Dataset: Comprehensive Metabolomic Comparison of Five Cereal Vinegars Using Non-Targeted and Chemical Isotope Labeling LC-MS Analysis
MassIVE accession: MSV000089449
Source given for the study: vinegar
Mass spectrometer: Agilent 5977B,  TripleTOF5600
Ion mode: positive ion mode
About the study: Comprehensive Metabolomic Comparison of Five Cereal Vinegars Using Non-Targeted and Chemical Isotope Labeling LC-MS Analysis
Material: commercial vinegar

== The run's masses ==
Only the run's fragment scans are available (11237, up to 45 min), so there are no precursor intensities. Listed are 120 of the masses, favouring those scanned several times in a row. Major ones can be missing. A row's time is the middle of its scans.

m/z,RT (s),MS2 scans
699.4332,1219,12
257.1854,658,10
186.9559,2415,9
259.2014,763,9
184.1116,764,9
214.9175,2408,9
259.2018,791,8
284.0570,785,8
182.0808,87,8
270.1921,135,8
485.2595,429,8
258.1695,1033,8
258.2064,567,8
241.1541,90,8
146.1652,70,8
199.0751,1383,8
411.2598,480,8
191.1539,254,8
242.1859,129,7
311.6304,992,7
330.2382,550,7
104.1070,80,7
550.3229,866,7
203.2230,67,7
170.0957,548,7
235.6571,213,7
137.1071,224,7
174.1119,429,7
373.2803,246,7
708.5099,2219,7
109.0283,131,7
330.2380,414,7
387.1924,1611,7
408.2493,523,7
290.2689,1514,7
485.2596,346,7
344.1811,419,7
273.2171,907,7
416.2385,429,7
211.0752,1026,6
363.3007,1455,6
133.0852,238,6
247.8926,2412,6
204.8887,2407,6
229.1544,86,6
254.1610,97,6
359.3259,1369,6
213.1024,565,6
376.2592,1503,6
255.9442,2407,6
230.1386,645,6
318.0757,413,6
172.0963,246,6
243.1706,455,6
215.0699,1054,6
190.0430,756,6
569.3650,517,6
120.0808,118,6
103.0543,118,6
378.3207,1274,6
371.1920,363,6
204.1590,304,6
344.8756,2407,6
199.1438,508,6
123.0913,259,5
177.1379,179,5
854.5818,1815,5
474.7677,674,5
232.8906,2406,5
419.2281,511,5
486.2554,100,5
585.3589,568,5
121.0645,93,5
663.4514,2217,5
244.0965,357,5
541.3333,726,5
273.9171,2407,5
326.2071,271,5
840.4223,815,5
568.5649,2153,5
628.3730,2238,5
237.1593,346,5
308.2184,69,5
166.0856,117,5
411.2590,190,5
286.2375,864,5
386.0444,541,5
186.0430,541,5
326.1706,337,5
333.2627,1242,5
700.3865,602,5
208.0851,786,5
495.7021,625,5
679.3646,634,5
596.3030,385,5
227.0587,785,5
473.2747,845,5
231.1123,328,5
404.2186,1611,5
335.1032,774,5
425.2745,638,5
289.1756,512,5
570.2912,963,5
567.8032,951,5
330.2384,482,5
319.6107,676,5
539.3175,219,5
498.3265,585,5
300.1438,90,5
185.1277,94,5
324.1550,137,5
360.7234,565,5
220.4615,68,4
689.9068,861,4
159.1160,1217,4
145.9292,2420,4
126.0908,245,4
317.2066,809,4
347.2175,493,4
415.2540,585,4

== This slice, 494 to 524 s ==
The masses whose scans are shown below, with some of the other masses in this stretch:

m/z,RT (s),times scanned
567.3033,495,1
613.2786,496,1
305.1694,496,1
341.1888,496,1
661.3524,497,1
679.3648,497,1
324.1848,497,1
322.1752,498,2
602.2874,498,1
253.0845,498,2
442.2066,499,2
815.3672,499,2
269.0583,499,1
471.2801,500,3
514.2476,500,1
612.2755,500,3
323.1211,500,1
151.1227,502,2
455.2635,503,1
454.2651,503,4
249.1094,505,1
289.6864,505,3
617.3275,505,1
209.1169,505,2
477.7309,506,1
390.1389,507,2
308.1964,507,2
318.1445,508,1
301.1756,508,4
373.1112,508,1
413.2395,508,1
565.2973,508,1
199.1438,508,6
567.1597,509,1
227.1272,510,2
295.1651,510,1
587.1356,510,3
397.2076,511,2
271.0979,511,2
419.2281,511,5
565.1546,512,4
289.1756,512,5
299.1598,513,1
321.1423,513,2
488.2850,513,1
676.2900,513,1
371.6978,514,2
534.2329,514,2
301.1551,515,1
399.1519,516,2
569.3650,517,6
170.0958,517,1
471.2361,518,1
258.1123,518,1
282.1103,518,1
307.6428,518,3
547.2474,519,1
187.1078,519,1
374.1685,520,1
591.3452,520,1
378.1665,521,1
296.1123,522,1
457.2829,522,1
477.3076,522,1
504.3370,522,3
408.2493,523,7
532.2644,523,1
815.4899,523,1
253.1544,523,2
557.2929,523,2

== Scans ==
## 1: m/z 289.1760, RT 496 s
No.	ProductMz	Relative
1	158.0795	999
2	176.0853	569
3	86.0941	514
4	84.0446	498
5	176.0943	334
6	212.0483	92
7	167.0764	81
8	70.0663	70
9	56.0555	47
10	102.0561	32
Best ion formula, uncertain: C13H25N2O5+. This spectrum alone may not be enough to confirm it. Much of the strong signal is not assigned to this ion.

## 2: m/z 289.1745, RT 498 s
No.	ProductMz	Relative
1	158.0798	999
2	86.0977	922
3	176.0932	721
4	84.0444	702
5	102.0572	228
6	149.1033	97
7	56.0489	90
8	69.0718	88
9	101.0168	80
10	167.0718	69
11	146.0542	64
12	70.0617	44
Best ion formula, uncertain: C13H25N2O5+. This spectrum alone may not be enough to confirm it.

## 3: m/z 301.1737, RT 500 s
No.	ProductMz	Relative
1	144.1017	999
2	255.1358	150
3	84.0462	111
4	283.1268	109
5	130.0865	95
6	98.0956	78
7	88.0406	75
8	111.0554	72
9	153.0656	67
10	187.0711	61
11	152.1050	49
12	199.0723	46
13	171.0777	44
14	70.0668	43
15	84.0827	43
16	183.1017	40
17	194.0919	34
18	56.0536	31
Best ion formula, uncertain: C14H25N2O5+.
Peaks: 98.0956 C6H12N+; 111.0554 C5H7N2O+ (loss of C9H18O4); 130.0865 C6H12NO2+ (loss of C8H13NO3); 144.1017 C7H14NO2+ (loss of C7H11NO3); 153.0656 C7H9N2O2+ (loss of C7H16O3); 171.0777 C7H11N2O3+ (loss of C7H14O2); 187.0711 C7H11N2O4+ (loss of C7H14O); 199.0723 C8H11N2O4+ (loss of C6H14O); 255.1358 C12H19N2O4+ (loss of C2H6O)

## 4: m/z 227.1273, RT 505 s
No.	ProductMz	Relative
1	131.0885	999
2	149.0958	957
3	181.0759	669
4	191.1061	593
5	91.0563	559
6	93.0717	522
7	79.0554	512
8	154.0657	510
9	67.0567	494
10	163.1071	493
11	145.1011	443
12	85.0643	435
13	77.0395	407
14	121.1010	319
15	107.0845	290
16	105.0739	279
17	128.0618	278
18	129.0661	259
Ion formula C12H19O4+; adduct and structure open. This scan alone may not settle the call. Much of the strong signal is not assigned to this ion.

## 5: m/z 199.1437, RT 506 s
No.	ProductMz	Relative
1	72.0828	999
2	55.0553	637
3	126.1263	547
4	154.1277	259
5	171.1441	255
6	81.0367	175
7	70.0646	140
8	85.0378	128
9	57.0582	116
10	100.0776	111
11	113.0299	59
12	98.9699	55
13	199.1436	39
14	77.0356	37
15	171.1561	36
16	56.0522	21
Ion formula C10H19N2O2+; adduct and structure open. This scan alone may not settle the call. Much of the strong signal is not assigned to this ion.

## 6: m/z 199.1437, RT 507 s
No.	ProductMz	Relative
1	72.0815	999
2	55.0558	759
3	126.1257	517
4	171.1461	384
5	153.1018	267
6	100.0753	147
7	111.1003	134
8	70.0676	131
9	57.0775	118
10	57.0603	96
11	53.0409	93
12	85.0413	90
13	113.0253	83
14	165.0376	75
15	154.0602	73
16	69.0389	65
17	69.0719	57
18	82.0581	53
Ion formula C10H19N2O2+; adduct and structure open. This scan alone may not settle the call.

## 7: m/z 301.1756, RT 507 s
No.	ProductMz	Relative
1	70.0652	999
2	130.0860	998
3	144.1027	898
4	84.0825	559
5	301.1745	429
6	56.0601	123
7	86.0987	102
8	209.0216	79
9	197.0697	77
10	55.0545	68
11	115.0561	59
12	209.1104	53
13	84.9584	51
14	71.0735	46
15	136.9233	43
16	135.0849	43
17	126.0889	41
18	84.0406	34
C14H25N2O5+; most likely C14H24N2O5 as [M+H]+. No structure assigned.
Peaks: 55.0545 C4H7+; 70.0652 C4H8N+; 130.0860 C6H12NO2+ (loss of C8H13NO3); 144.1027 C7H14NO2+ (loss of C7H11NO3); 301.1745 C14H25N2O5+ precursor

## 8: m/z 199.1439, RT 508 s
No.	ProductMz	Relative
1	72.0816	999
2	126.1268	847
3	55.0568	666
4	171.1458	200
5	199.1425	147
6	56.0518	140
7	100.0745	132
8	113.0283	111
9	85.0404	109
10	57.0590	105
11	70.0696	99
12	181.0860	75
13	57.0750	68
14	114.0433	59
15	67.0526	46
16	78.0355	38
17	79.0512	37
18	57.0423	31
Ion formula C10H19N2O2+; adduct and structure open. This scan alone may not settle the call.

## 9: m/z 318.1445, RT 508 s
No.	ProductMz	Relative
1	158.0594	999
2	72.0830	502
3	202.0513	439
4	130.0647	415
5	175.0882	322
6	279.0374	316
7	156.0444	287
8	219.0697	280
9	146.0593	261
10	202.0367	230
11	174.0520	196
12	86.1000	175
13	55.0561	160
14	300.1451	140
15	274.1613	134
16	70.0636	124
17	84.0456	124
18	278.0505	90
C16H20N3O4+; most likely C16H19N3O4 as [M+H]+. No structure assigned.
Peaks: 84.0456 C4H6NO+; 130.0647 C9H8N+ (loss of C7H12N2O4); 146.0593 C9H8NO+ (loss of C7H12N2O3); 156.0444 C10H6NO+ (loss of C6H14N2O3); 158.0594 C10H8NO+ (loss of C6H12N2O3); 174.0520 C5H8N3O4+ (loss of C11H12); 202.0367 C10H6N2O3+•; 202.0513 C11H8NO3+ (loss of C5H12N2O); 219.0697 C15H9NO+•

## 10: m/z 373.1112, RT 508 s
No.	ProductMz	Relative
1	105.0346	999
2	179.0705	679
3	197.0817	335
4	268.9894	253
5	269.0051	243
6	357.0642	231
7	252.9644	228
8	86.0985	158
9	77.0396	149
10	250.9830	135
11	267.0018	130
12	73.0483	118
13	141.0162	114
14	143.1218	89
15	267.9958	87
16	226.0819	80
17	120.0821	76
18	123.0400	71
Likely O=C(OCC(O)COC1OC(C(=O)O)C(O)C(O)C1O)c1ccccc1 or a close isomer (C16H20O10, [M+H]+).
Candidates for C16H20O10 [M+H]+, with the chance of each: O=C(OCC(O)COC1OC(C(=O)O)C(O)C(O)C1O)c1ccccc1, p=0.35; O=C(OCC(CO)OC1OC(C(=O)O)C(O)C(O)C1O)c1ccccc1 (in silico), p=0.06; something else, p=0.59
Peaks: 77.0396 C6H5+; 105.0346 C7H5O+; 179.0705 C10H11O3+ (loss of C6H10O7); 197.0817 C10H13O4+ (loss of C6H8O6)

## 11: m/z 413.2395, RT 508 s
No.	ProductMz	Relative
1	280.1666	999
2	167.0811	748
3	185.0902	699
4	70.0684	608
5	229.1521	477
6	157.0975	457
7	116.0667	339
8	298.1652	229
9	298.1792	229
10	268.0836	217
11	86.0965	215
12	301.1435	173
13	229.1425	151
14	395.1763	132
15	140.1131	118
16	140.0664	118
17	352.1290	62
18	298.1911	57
C19H33N4O6+; most likely C19H32N4O6 as [M+H]+. No structure assigned.
Peaks: 86.0965 C5H12N+; 157.0975 C7H13N2O2+; 167.0811 C8H11N2O2+; 268.0836 C12H14NO6+ (loss of C7H19N3); 280.1666 C14H22N3O3+ (loss of C5H11NO3); 298.1652 C15H24NO5+ (loss of C4H9N3O); 298.1911 C18H24N3O+

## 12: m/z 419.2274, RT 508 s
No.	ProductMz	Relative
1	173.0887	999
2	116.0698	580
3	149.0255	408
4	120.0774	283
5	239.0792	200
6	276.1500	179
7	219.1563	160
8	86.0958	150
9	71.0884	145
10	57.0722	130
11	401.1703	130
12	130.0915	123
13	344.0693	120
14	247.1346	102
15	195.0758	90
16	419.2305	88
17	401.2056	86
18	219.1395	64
Best ion formula, uncertain: C21H31N4O5+. This scan alone may not settle the call.
Peaks: 86.0958 C5H12N+; 120.0774 C3H10N3O2+; 195.0758 C9H11N2O3+; 219.1395 C14H19O2+; 247.1346 C15H19O3+ (loss of C6H12N4O2); 276.1500 C18H18N3+; 419.2305 C21H31N4O5+ precursor

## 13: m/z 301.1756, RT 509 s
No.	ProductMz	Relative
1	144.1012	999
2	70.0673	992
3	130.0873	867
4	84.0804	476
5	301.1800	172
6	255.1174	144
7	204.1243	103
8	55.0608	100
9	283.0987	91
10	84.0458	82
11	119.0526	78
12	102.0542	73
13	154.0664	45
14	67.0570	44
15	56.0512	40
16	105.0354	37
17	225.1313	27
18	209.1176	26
C14H25N2O5+; most likely C14H24N2O5 as [M+H]+. No structure assigned.
Peaks: 84.0804 C5H10N+; 102.0542 C4H8NO2+ (loss of C10H17NO3); 130.0873 C6H12NO2+ (loss of C8H13NO3); 144.1012 C7H14NO2+ (loss of C7H11NO3); 154.0664 C11H8N+; 204.1243 C9H18NO4+ (loss of C5H7NO)

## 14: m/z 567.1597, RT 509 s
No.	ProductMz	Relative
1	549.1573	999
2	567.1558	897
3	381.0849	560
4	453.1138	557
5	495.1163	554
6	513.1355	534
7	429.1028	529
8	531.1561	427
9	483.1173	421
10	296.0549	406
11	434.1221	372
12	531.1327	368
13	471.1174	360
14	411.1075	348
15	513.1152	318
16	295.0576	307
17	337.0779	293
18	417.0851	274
Best ion formula, uncertain: C26H29O14+. What was isolated is the M+2 isotope of that ion.

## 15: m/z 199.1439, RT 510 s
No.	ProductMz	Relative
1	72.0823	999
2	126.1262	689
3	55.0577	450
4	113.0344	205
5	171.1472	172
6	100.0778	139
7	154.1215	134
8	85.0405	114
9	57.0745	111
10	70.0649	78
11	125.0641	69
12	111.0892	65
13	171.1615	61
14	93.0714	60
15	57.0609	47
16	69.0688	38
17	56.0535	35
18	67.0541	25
Ion formula C10H19N2O2+; adduct and structure open. This scan alone may not settle the call.

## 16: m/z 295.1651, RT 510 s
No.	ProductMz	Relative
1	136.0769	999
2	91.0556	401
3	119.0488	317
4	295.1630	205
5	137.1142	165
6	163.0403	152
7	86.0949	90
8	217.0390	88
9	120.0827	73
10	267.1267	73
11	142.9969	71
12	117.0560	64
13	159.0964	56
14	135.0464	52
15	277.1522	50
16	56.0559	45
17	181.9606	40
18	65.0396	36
Best ion formula, uncertain: C15H23N2O4+. This spectrum alone may not be enough to confirm it.
Candidates for C15H22N2O4 [M+H]+, with the chance of each: CC(=O)NCCCCNC(=O)CCc1ccc(O)c(O)c1 (in silico), p=0.12; something else, p=0.88
Peaks: 119.0488 C8H7O+ (loss of C7H16N2O3); 136.0769 C8H10NO+ (loss of C7H13NO3); 163.0403 C9H7O3+ (loss of C6H16N2O); 295.1630 C15H23N2O4+ precursor

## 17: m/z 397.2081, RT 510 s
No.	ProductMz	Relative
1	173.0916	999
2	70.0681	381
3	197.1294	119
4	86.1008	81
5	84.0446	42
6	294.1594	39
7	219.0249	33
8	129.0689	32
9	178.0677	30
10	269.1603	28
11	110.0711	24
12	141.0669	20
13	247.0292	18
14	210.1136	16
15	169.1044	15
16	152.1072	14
C18H29N4O6+; most likely C18H28N4O6 as [M+H]+. No structure assigned.
Peaks: 84.0446 C4H6NO+; 173.0916 C7H13N2O3+; 197.1294 C10H17N2O2+

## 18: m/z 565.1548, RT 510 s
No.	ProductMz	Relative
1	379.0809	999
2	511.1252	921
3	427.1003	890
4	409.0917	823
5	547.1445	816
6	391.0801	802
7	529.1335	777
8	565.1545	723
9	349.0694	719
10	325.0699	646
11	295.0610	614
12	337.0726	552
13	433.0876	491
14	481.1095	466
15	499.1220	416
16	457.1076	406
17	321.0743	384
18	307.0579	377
Isoschaftoside, C26H28O14, [M+H]+, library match (level 2). SMILES O=c1cc(-c2ccc(O)cc2)oc2c(C3OC(CO)C(O)C(O)C3O)c(O)c(C3OCC(O)C(O)C3O)c(O)c12.
Peaks: 295.0610 C17H11O5+; 321.0743 C19H13O5+; 325.0699 C18H13O6+; 337.0726 C19H13O6+; 427.1003 C22H19O9+ (loss of C4H10O5); 499.1220 C25H23O11+; 511.1252 C26H23O11+ (loss of 3 H2O); 529.1335 C26H25O12+ (loss of 2 H2O); 547.1445 C26H27O13+ (loss of H2O); 565.1545 C26H29O14+ precursor

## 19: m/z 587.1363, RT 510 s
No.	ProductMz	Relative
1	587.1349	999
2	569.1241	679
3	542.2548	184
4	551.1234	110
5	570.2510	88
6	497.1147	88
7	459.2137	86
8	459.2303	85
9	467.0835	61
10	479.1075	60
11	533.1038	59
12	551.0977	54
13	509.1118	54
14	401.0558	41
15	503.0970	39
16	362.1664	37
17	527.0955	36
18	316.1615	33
Appears at about the same time as scan 18, and the two masses fit one molecule, C26H28O14, as [M+H]+ there and [M+Na]+ here. The ion is then C26H28NaO14+.
Candidates for C26H28O14 [M+Na]+, with the chance of each: Schaftoside, O=c1cc(-c2ccc(O)cc2)oc2c(C3OCC(O)C(O)C3O)c(O)c(C3OC(CO)C(O)C(O)C3O)c(O)c12, p=0.13; Apigenin 6-C-glucoside 8-C-arabinoside, O=c1cc(-c2ccc(O)cc2)oc2c(C3OC(CO)C(O)C3O)c(O)c(C3OC(CO)C(O)C(O)C3O)c(O)c12, p=0.09; Isoschaftoside, O=c1cc(-c2ccc(O)cc2)oc2c(C3OC(CO)C(O)C(O)C3O)c(O)c(C3OCC(O)C(O)C3O)c(O)c12, p=0.04; CC(O)C(O)C(O)C(=O)c1c(O)c(C2OC(CO)C(O)C(O)C2O)c(O)c2c(=O)cc(-c3ccc(O)cc3)oc12, p=0.03; something else, p=0.71
Peaks: 509.1118 C26H21O11+; 569.1241 C26H26NaO13+ (loss of H2O); 587.1349 C26H28NaO14+ precursor

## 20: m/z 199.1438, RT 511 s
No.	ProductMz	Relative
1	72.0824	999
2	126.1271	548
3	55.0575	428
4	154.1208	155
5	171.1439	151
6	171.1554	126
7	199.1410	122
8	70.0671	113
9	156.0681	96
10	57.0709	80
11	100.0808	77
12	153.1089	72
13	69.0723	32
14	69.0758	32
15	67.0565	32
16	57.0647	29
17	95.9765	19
Ion formula C10H19N2O2+; adduct and structure open. This scan alone may not settle the call. Much of the strong signal is not assigned to this ion.

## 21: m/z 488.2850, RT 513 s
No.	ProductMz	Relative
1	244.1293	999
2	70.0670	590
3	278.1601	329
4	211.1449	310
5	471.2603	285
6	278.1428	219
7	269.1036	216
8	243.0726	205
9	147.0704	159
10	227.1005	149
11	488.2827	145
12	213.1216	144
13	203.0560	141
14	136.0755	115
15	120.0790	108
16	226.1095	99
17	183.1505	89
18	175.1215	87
Losses from the precursor: NH3 to 471.2603. Formula: undetermined. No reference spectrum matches.

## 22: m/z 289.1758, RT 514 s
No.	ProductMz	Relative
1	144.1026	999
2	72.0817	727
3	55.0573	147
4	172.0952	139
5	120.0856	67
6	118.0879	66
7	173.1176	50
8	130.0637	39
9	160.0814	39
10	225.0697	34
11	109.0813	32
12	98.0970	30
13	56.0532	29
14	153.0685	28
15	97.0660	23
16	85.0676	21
C13H25N2O5+; most likely C13H24N2O5 as [M+H]+. No structure assigned.
Peaks: 72.0817 C4H10N+; 144.1026 C7H14NO2+ (loss of C6H11NO3); 173.1176 C9H17O3+ (loss of C4H8N2O2)

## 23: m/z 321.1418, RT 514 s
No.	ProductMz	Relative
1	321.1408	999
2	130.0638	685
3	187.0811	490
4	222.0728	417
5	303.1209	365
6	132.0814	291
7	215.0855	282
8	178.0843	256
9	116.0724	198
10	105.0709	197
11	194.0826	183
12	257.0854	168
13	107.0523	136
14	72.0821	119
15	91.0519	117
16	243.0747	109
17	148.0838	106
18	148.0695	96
By mass alone: 132.0814 C9H10N+, 105.0709 C8H9+. Formula: undetermined. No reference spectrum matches.

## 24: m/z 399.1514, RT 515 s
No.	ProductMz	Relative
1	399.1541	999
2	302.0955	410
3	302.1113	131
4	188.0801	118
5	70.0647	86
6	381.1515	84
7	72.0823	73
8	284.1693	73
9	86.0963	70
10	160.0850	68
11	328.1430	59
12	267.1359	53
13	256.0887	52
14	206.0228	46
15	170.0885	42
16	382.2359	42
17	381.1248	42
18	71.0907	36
By mass alone: 86.0963 C5H12N+, 70.0647 C4H8N+. Formula: undetermined. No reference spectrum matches.

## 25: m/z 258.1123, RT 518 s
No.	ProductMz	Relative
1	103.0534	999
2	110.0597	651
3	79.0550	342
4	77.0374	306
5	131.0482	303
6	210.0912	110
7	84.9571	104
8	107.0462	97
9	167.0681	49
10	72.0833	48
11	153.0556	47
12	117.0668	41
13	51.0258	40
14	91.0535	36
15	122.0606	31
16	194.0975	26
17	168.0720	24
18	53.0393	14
C15H16NO3+; most likely C15H15NO3 as [M+H]+. No structure assigned.
Peaks: 79.0550 C6H7+ (loss of C9H9NO3); 103.0534 C8H7+ (loss of C7H9NO3); 110.0597 C6H8NO+ (loss of C9H8O2); 153.0556 C8H9O3+ (loss of C7H7N); 210.0912 C14H12NO+ (loss of CH4O2)

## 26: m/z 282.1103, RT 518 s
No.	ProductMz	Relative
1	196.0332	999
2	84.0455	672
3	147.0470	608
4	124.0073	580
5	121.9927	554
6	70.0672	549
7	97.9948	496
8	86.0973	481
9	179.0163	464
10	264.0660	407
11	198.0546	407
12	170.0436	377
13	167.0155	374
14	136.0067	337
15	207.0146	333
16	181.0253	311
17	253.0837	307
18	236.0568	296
By mass alone: 86.0973 C5H12N+, 84.0455 C4H6NO+. Formula: undetermined. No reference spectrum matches.

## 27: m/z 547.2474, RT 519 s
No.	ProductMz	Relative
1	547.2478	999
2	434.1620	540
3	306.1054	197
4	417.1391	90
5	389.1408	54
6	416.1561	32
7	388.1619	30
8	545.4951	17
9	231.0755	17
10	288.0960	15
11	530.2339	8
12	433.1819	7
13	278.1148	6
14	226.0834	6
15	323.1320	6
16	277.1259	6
Ion formula C23H36N6NaO8+; adduct and structure open. This ion alone may not settle the call.

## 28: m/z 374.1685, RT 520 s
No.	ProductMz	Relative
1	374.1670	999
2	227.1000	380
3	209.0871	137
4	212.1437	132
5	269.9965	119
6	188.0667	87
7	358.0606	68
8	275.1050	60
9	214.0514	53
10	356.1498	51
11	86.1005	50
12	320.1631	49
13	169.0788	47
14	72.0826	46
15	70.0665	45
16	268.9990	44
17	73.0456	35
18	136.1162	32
[M+Na]+ of C17H25N3O5; a weak lead is Val-Ser-Phe, CC(C)C(N)C(=O)NC(CO)C(=O)NC(Cc1ccccc1)C(=O)O or something close to it. This ion alone may not settle the call.
Peaks: 188.0667 C6H10N3O4+ (loss of C11H15NaO); 212.1437 C15H18N+ (loss of C2H7N2NaO5); 227.1000 C8H16N2NaO4+ (loss of C9H9NO); 275.1050 C14H15N2O4+; 320.1631 C16H22N3O4+ (loss of CH3NaO); 374.1670 C17H25N3NaO5+ precursor

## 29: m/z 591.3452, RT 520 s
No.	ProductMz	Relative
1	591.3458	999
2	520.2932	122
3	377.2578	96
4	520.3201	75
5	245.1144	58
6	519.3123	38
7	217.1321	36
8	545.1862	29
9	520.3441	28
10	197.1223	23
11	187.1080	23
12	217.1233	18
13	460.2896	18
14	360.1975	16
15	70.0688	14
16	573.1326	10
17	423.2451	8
C27H48N6NaO7+; most likely C27H48N6O7 as [M+Na]+. No structure assigned. This ion alone may not settle the call.
Peaks: 187.1080 C8H15N2O3+; 217.1233 C14H17O2+; 217.1321 C11H18N2NaO+; 423.2451 C20H36N2NaO6+ (loss of C7H12N4O); 591.3458 C27H48N6NaO7+ precursor

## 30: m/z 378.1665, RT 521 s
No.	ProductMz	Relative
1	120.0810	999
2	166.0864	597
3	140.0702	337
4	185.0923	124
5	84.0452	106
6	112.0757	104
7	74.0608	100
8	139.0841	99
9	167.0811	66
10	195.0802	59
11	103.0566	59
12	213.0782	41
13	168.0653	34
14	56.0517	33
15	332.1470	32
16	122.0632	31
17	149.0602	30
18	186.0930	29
C18H24N3O6+; most likely C18H23N3O6 as [M+H]+. No structure assigned.
Candidates for C18H25N3O7 [M+H-H2O]+, with the chance of each: Glu-Thr-Phe, CC(O)C(NC(=O)C(N)CCC(=O)O)C(=O)NC(Cc1ccccc1)C(=O)O, p=0.12; something else, p=0.88
Peaks: 74.0608 C3H8NO+; 84.0452 C4H6NO+; 112.0757 C6H10NO+; 120.0810 C8H10N+; 140.0702 C7H10NO2+; 166.0864 C9H12NO2+; 167.0811 C8H11N2O2+; 185.0923 C8H13N2O3+ (loss of C10H11NO3); 195.0802 C14H11O+ (loss of C4H13N3O5)

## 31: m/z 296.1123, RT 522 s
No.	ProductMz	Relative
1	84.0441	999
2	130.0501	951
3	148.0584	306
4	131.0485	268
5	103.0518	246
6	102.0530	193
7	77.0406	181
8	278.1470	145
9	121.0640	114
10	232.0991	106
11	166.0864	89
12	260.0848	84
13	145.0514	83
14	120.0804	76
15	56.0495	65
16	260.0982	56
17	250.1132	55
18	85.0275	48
C14H18NO6+; most likely C14H17NO6 as [M+H]+. No structure assigned.
Peaks: 56.0495 C3H6N+; 84.0441 C4H6NO+; 85.0275 C4H5O2+; 120.0804 C8H10N+ (loss of C6H8O6); 121.0640 C8H9O+ (loss of C6H9NO5); 130.0501 C5H8NO3+ (loss of C9H10O3); 131.0485 C9H7O+ (loss of C5H11NO5); 166.0864 C9H12NO2+ (loss of C5H6O4)

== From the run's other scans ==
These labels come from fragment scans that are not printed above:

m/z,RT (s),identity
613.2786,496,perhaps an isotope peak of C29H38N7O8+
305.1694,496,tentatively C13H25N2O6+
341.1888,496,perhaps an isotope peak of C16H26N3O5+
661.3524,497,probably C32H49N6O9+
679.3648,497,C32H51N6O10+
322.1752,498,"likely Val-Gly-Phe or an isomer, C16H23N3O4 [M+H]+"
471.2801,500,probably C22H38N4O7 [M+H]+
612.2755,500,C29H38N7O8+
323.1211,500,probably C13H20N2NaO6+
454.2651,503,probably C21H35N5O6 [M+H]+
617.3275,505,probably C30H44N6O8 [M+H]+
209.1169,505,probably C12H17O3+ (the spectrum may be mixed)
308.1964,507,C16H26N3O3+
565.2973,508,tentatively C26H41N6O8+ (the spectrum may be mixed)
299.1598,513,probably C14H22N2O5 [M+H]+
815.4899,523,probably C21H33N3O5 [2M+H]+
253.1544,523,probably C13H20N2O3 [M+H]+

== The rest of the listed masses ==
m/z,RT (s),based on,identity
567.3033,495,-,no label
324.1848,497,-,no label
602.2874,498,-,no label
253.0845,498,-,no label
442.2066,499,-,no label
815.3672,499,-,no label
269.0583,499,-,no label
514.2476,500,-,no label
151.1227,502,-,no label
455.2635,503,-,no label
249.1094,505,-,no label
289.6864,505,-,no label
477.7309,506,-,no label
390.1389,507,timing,probably [M+NH4]+ of the molecule that gives 373.1112 (likely O=C(OCC(O)COC1OC(C(=O)O)C(O)C(O)C1O)c1ccccc1 or an isomer)
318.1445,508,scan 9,probably C16H19N3O4 [M+H]+
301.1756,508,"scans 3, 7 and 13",probably C14H24N2O5 [M+H]+
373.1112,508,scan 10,"likely O=C(OCC(O)COC1OC(C(=O)O)C(O)C(O)C1O)c1ccccc1 or an isomer, C16H20O10 [M+H]+"
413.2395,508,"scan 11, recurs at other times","probably C19H32N4O6 [M+H]+ (perhaps background, or a peak's tail)"
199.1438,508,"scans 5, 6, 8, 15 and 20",probably C10H19N2O2+ (the spectrum may be mixed)
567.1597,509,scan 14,perhaps an isotope peak of C26H29O14+
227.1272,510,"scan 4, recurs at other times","probably C12H19O4+ (the spectrum may be mixed) (perhaps background, or a peak's tail)"
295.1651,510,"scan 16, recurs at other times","tentatively C15H23N2O4+ (perhaps background, or a peak's tail)"
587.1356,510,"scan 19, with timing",probably [M+Na]+ of the molecule that gives 565.1546 (putatively Isoschaftoside)
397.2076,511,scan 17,probably C18H28N4O6 [M+H]+
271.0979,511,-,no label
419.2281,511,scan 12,tentatively C21H31N4O5+
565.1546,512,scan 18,"putatively Isoschaftoside, C26H28O14 [M+H]+"
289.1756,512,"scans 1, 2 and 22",probably C13H24N2O5 [M+H]+
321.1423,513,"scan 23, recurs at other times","no label (perhaps background, or a peak's tail)"
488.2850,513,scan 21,no label
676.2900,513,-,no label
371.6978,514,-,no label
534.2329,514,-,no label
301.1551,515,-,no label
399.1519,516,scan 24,no label
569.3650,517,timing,probably [M+H]+ of the molecule that gives 591.3452 (C27H48N6O7)
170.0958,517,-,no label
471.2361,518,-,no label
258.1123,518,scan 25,probably C15H15NO3 [M+H]+
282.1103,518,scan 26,no label
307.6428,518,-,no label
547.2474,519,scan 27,probably C23H36N6NaO8+
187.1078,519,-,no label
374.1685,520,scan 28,"tentatively Val-Ser-Phe or an isomer, C17H25N3O5 [M+Na]+"
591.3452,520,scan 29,probably C27H48N6O7 [M+Na]+
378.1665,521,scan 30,probably C18H23N3O6 [M+H]+
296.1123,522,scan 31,probably C14H17NO6 [M+H]+
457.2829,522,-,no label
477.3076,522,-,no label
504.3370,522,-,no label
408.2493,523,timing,probably [M+H]+ of the molecule that gives 815.4899 (C21H33N3O5)
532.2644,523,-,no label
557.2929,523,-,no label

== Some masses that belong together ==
- At 508 s, 2 masses probably come from one molecule, likely O=C(OCC(O)COC1OC(C(=O)O)C(O)C(O)C1O)c1ccccc1 or an isomer (C16H20O10): 373.1112 [M+H]+ and 390.1389 [M+NH4]+.
- At 512 s, 2 masses probably come from one molecule, putatively Isoschaftoside (C26H28O14): 565.1546 [M+H]+ and 587.1356 [M+Na]+.
- At 520 s, 2 masses probably come from one molecule, C27H48N6O7: 591.3452 [M+Na]+ and 569.3650 [M+H]+.
- At 523 s, 2 masses probably come from one molecule, C21H33N3O5: 815.4899 [2M+H]+ and 408.2493 [M+H]+.